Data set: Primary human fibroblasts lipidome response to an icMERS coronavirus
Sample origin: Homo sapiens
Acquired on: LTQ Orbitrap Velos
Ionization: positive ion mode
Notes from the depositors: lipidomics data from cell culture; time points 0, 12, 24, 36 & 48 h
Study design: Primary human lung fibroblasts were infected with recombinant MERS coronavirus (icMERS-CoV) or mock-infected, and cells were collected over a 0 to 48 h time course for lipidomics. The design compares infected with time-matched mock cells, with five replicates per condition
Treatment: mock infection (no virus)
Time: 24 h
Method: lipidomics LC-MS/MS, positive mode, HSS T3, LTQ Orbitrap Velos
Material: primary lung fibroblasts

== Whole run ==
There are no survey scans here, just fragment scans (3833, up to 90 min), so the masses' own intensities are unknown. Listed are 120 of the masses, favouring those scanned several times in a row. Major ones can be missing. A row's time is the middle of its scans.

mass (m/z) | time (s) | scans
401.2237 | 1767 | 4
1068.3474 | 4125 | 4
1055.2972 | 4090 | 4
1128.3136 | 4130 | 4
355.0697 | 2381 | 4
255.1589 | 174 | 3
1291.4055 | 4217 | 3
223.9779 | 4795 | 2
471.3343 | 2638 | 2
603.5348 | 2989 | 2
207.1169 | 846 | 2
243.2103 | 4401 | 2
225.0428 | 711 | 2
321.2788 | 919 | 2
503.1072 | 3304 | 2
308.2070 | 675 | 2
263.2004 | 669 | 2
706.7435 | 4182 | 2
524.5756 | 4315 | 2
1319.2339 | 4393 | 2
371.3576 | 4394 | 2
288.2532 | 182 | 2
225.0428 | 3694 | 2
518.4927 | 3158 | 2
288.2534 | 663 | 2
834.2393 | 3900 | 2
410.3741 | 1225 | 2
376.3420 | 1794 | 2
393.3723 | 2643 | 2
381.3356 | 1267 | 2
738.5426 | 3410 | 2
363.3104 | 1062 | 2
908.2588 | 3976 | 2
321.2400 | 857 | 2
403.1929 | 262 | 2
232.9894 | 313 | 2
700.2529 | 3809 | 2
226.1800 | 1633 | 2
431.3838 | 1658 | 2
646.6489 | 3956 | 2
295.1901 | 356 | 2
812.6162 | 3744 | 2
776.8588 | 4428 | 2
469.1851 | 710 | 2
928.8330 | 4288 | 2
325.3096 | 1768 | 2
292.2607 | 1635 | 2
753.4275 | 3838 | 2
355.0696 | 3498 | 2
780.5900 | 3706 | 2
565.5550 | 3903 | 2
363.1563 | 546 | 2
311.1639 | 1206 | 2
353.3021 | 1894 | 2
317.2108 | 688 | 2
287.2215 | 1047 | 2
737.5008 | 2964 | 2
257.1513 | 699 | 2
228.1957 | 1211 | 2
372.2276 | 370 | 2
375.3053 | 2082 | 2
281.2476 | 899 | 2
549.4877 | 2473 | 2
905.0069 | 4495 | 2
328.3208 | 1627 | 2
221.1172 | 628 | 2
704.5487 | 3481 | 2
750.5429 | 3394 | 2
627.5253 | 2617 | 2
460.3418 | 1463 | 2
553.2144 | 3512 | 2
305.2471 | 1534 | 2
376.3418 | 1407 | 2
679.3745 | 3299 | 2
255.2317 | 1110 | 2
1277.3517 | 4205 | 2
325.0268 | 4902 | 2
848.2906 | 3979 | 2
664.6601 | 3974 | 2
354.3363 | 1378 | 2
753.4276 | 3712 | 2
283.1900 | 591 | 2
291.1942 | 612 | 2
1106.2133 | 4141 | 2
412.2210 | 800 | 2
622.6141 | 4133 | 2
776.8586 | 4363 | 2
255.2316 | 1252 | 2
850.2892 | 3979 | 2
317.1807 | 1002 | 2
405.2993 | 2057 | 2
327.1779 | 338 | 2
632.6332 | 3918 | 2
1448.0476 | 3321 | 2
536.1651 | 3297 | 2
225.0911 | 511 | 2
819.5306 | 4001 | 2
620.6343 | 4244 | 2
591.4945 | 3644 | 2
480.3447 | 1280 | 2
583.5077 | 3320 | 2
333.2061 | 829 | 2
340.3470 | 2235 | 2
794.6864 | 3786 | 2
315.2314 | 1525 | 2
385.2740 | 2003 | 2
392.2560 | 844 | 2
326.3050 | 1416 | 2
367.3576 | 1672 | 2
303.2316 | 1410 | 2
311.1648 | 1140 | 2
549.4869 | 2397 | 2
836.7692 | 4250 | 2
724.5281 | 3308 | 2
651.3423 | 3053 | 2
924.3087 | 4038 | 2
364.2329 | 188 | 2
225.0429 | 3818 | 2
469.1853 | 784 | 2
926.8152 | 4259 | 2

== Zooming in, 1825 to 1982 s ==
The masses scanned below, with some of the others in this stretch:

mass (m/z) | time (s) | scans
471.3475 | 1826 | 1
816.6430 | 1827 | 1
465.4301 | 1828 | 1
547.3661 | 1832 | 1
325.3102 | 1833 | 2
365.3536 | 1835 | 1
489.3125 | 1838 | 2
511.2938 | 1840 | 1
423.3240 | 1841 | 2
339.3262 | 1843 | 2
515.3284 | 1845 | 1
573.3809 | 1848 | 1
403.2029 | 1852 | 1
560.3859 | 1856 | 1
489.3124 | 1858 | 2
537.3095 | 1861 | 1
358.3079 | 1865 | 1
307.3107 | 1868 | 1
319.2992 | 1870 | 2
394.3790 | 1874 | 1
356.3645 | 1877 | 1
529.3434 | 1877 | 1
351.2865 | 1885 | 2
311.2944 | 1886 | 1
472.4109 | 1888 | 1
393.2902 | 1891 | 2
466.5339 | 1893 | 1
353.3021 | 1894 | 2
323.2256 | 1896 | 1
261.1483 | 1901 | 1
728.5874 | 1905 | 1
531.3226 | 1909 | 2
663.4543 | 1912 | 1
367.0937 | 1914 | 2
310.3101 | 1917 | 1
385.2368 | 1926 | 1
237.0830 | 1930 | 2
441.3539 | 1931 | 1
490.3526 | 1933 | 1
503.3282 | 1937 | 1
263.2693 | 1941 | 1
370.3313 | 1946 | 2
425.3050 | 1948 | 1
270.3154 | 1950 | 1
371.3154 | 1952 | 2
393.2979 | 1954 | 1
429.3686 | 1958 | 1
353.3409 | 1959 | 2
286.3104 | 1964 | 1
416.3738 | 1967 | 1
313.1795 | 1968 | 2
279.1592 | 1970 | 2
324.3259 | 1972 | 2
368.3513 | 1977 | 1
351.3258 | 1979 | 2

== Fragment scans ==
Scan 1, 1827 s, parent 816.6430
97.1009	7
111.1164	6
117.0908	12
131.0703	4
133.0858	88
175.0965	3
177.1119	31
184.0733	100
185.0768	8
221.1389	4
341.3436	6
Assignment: phosphatidylcholine; PC 38:1; C46H90NO8P; [M+H]+. Sum composition; the individual chains are not resolved.
Assigned peaks: 97.1009 C7H13+; 111.1164 C8H15+; 117.0908 C6H13O2+; 184.0733 C5H15NO4P+

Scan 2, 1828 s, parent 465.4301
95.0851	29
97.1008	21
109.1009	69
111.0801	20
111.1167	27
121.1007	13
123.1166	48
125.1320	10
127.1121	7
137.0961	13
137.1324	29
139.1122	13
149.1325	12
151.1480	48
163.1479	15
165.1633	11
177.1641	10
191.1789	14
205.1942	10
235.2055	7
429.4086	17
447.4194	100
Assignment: Composition C30H57O3+; not identified further.
Assigned peaks: 95.0851 C7H11+; 97.1008 C7H13+; 109.1009 C8H13+; 111.0801 C7H11O+; 111.1167 C8H15+; 121.1007 C9H13+; 123.1166 C9H15+; 125.1320 C9H17+; 127.1121 C8H15O+; 137.0961 C9H13O+; 137.1324 C10H17+; 139.1122 C9H15O+; 149.1325 C11H17+; 151.1480 C11H19+; 163.1479 C12H19+; 165.1633 C12H21+; 177.1641 C13H21+; 191.1789 C14H23+; 205.1942 C15H25+; 235.2055 C16H27O+; 429.4086 C30H53O+; 447.4194 C30H55O2+

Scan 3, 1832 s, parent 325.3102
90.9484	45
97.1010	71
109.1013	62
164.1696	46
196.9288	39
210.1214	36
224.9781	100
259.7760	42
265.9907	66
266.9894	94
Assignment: Composition C21H41O2+; not identified further. A better scan would help confirm this.

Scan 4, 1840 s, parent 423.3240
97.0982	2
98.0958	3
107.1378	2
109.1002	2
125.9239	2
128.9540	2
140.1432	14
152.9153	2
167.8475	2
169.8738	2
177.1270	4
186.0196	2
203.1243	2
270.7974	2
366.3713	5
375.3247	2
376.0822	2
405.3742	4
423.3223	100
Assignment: Small ions: 140.1432 C9H18N+, 98.0958 C6H12N+. Formula: undetermined. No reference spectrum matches.

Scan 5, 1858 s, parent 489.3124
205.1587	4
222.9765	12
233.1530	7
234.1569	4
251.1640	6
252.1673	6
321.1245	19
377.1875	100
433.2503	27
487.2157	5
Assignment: Ion C29H46O4P+, likely [M+H]+ of C29H45O4P; structure open.
Chance of each structure for C29H45O4P [M+H]+: bis(2,4-ditert-butylphenyl) methyl phosphate, COP(=O)(Oc1ccc(C(C)(C)C)cc1C(C)(C)C)Oc1ccc(C(C)(C)C)cc1C(C)(C)C (0.30); none of these (0.70)
Assigned peaks: 205.1587 C14H21O+; 321.1245 C17H22O4P+; 377.1875 C21H30O4P+; 433.2503 C25H38O4P+

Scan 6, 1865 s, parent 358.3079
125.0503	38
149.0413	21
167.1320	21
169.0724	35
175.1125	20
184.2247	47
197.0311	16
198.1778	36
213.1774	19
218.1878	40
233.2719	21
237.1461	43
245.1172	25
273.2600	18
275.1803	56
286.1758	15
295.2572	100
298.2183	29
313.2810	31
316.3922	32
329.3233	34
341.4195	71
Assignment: Composition C22H41NNaO+; not identified further. Another ion of the same compound would help confirm this. Some main peaks are unassigned, so the spectrum may be mixed.

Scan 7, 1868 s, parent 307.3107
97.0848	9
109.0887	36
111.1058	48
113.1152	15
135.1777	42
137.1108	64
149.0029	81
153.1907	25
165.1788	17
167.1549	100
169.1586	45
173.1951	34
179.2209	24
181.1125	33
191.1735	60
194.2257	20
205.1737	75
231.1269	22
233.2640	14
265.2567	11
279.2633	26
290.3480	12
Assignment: Tentative composition C20H39N2+. Some main peaks are unassigned, so the spectrum may be mixed.

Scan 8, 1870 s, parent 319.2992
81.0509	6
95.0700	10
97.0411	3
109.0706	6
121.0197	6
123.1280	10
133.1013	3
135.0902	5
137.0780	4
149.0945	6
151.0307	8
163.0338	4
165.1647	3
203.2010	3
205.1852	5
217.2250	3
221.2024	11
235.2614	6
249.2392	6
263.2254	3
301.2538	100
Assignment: Composition C22H39O+; not identified further. A better scan would help confirm this. Some main peaks are unassigned, so the spectrum may be mixed.

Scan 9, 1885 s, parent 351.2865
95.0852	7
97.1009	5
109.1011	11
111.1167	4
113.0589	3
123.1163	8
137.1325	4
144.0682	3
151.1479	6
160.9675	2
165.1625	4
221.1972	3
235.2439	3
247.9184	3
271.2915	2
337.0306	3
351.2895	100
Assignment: Small ions: 151.1479 C11H19+, 137.1325 C10H17+, 123.1163 C9H15+, 111.1167 C8H15+, 109.1011 C8H13+, 97.1009 C7H13+, 95.0852 C7H11+. Formula: undetermined. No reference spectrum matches.

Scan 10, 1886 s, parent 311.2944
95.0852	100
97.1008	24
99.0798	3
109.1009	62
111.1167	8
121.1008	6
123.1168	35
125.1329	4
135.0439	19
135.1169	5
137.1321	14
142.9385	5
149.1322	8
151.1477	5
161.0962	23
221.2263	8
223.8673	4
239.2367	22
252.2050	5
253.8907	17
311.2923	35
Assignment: Composition C20H39O2+; not identified further.
Assigned peaks: 95.0852 C7H11+; 97.1008 C7H13+; 109.1009 C8H13+; 111.1167 C8H15+; 121.1008 C9H13+; 123.1168 C9H15+; 135.1169 C10H15+; 137.1321 C10H17+; 149.1322 C11H17+; 151.1477 C11H19+; 221.2263 C16H29+; 239.2367 C16H31O+; 311.2923 precursor

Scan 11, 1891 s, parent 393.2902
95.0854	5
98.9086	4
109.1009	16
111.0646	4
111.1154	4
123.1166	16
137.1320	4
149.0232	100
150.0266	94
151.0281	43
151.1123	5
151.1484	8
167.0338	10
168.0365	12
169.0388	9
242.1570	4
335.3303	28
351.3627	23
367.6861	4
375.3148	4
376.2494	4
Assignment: Small ions: 151.1484 C11H19+, 123.1166 C9H15+, 109.1009 C8H13+, 95.0854 C7H11+. Formula: undetermined. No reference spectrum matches.

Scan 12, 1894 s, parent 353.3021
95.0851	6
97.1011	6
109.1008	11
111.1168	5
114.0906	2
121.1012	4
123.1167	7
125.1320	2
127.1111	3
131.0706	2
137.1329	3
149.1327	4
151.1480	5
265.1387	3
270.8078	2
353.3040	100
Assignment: Tentative composition C22H41O3+.
Assigned peaks: 95.0851 C7H11+; 97.1011 C7H13+; 109.1008 C8H13+; 111.1168 C8H15+; 121.1012 C9H13+; 123.1167 C9H15+; 125.1320 C9H17+; 127.1111 C8H15O+; 131.0706 C6H11O3+; 137.1329 C10H17+; 149.1327 C11H17+; 151.1480 C11H19+; 353.3040 precursor

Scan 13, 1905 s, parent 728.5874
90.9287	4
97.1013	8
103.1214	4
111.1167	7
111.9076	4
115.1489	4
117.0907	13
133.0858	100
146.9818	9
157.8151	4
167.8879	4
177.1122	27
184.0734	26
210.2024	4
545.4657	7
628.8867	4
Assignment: Tentatively CCCCCCCCCCCCCCCCCCOCCOCCOCCOCCOCCOCCOCCOCCOCCOCCO or a related isomer (C38H78O11, [M+NH4]+).
Assigned peaks: 97.1013 C7H13+; 111.1167 C8H15+; 115.1489 C8H19+; 117.0907 C6H13O2+

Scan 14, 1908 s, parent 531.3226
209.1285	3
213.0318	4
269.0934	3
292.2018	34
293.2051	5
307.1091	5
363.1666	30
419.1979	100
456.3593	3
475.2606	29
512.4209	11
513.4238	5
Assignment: Tentative composition C31H48O5P+.
Assigned peaks: 307.1091 C16H20O4P+; 419.1979 C23H32O5P+; 475.2606 C27H40O5P+

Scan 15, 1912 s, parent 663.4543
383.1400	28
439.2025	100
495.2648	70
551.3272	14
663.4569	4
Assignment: [M+H]+ of C42H63O4P; probably Tris(2,4-di-tert-butylphenyl)phosphate, CC(C)(C)c1ccc(OP(=O)(Oc2ccc(C(C)(C)C)cc2C(C)(C)C)Oc2ccc(C(C)(C)C)cc2C(C)(C)C)c(C(C)(C)C)c1 or a near isomer.
Chance of each structure for C42H63O4P [M+H]+: Tris(2,4-di-tert-butylphenyl)phosphate, CC(C)(C)c1ccc(OP(=O)(Oc2ccc(C(C)(C)C)cc2C(C)(C)C)Oc2ccc(C(C)(C)C)cc2C(C)(C)C)c(C(C)(C)C)c1 (0.43); tris(3,5-ditert-butylphenyl) phosphate, CC(C)(C)c1cc(OP(=O)(Oc2cc(C(C)(C)C)cc(C(C)(C)C)c2)Oc2cc(C(C)(C)C)cc(C(C)(C)C)c2)cc(C(C)(C)C)c1 (0.03); none of these (0.54)
Assigned peaks: 383.1400 C22H24O4P+; 439.2025 C26H32O4P+; 495.2648 C30H40O4P+; 551.3272 C34H48O4P+; 663.4569 precursor

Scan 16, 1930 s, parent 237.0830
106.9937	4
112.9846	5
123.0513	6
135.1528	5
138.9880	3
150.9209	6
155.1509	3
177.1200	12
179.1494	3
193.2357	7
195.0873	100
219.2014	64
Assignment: Likely inorganic or metal-containing ion. A better scan would help confirm this.

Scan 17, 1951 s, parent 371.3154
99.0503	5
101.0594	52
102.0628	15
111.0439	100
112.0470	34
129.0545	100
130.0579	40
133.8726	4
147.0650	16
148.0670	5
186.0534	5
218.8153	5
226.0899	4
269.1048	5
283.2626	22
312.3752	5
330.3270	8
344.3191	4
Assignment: [M+H]+ of C22H42O4; best candidate, uncertain: Di(2-ethylhexyl) adipate, CCCCC(CC)COC(=O)CCCCC(=O)OCC(CC)CCCC.
Chance of each structure for C22H42O4 [M+H]+: Di(2-ethylhexyl) adipate, CCCCC(CC)COC(=O)CCCCC(=O)OCC(CC)CCCC (0.61); Dioctyl adipate, CCCCCCCCOC(=O)CCCCC(=O)OCCCCCCCC (0.08); none of these (0.31)
Assigned peaks: 101.0594 C5H9O2+; 111.0439 C6H7O2+; 129.0545 C6H9O3+; 147.0650 C6H11O4+; 283.2626 C18H35O2+

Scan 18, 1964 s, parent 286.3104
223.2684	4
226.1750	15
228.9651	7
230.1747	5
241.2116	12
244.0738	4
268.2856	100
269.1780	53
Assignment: Tentative composition C18H40NO+. Some main peaks are unassigned, so the spectrum may be mixed.

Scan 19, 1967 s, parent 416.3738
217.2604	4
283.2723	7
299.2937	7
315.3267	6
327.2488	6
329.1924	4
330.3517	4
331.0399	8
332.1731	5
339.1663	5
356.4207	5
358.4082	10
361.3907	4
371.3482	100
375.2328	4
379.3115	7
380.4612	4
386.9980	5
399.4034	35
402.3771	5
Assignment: Tentative composition C24H50NO4+. Some main peaks are unassigned, so the spectrum may be mixed.

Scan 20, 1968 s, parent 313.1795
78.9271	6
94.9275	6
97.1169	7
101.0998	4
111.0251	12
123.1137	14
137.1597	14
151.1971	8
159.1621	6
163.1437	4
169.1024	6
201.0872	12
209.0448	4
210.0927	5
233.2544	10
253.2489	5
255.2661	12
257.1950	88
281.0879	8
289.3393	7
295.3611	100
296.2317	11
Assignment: Composition C20H25O3+; not identified further. A better scan would help confirm this. Some main peaks are unassigned, so the spectrum may be mixed.

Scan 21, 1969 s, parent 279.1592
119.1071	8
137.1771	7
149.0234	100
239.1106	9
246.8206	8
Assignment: Ion C16H23O4+, likely [M+H]+ of C16H22O4; structure open.
Chance of each structure for C16H22O4 [M+H]+: Dibutyl phthalate, CCCCOC(=O)c1ccccc1C(=O)OCCCC (0.30); Diisobutyl phthalate, CC(C)COC(=O)c1ccccc1C(=O)OCC(C)C (0.06); Octyl hydrogen phthalate, CCCCCCCCOC(=O)c1ccccc1C(=O)O (0.06); none of these (0.58)
Assigned peaks: 119.1071 C6H15O2+; 149.0234 C8H5O3+

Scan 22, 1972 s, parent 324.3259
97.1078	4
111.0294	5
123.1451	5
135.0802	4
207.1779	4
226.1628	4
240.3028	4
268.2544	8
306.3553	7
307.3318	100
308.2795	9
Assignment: Composition C21H42NO+; not identified further. A better scan would help confirm this. Some main peaks are unassigned, so the spectrum may be mixed.

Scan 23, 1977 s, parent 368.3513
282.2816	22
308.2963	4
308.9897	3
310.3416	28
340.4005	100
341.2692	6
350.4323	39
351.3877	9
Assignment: Composition C23H46NO2+; not identified further. A better scan would help confirm this. Some main peaks are unassigned, so the spectrum may be mixed.

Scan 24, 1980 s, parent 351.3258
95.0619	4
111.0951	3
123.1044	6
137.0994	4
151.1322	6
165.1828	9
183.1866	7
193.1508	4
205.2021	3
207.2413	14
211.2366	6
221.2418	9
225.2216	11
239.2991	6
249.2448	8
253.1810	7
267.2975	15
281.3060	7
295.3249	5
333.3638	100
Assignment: Composition C23H43O2+; not identified further. A better scan would help confirm this. Some main peaks are unassigned, so the spectrum may be mixed.

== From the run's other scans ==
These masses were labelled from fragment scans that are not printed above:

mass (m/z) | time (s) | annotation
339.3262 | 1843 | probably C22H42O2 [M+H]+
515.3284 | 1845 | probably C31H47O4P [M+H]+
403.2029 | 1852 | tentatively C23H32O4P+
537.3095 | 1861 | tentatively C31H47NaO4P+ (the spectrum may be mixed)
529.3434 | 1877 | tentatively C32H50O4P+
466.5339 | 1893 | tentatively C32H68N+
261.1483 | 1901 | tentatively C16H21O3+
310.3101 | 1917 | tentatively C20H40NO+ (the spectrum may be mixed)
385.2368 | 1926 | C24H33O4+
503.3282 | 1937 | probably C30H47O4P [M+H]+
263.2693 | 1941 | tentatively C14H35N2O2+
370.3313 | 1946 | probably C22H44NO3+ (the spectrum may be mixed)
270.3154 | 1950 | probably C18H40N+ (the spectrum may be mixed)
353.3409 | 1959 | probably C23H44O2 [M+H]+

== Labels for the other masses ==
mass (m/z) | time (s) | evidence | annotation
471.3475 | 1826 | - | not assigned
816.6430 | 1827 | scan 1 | PC 38:1, C46H90NO8P [M+H]+
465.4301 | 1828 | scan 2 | C30H57O3+
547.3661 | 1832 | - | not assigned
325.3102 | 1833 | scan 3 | probably C21H41O2+
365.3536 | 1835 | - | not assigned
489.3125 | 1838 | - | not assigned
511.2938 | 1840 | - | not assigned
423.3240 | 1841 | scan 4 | not assigned
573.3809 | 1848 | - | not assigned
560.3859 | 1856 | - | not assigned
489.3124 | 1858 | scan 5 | probably C29H45O4P [M+H]+
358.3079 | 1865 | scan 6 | probably C22H41NNaO+ (the spectrum may be mixed)
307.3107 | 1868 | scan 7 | tentatively C20H39N2+ (the spectrum may be mixed)
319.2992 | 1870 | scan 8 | probably C22H39O+ (the spectrum may be mixed)
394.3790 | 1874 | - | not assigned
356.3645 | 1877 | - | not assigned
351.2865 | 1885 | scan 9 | not assigned
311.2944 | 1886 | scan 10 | C20H39O2+
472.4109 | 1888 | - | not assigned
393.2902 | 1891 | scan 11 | not assigned
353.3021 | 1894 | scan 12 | tentatively C22H41O3+
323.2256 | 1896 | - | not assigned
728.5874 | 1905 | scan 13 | tentatively CCCCCCCCCCCCCCCCCCOCCOCCOCCOCCOCCOCCOCCOCCOCCOCCO or an isomer, C38H78O11 [M+NH4]+, usually a lab contaminant
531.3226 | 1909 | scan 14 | tentatively C31H48O5P+
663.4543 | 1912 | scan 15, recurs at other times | likely Tris(2,4-di-tert-butylphenyl)phosphate or an isomer, C42H63O4P [M+H]+, usually a lab contaminant (perhaps background, or a peak's tail)
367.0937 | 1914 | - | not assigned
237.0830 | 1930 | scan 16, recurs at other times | probably an inorganic or metal-containing ion (perhaps background, or a peak's tail)
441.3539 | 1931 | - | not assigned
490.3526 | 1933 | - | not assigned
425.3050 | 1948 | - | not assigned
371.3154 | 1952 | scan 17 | tentatively Di(2-ethylhexyl) adipate, C22H42O4 [M+H]+, usually a lab contaminant
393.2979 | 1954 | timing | probably [M+Na]+ of the molecule that gives 371.3154 (tentatively Di(2-ethylhexyl) adipate), usually a lab contaminant
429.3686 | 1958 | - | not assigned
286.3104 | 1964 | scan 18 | tentatively C18H40NO+ (the spectrum may be mixed)
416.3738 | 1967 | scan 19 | tentatively C24H50NO4+ (the spectrum may be mixed)
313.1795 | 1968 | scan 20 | probably C20H25O3+ (the spectrum may be mixed)
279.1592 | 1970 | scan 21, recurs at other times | probably C16H22O4 [M+H]+ (perhaps background, or a peak's tail)
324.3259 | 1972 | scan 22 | probably C21H42NO+ (the spectrum may be mixed)
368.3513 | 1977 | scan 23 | probably C23H46NO2+ (the spectrum may be mixed)
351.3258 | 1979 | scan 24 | probably C23H43O2+ (the spectrum may be mixed)

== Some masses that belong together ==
- At 1952 s, 2 masses probably come from one molecule, tentatively Di(2-ethylhexyl) adipate (C22H42O4), usually a lab contaminant: 371.3154 [M+H]+ and 393.2979 [M+Na]+.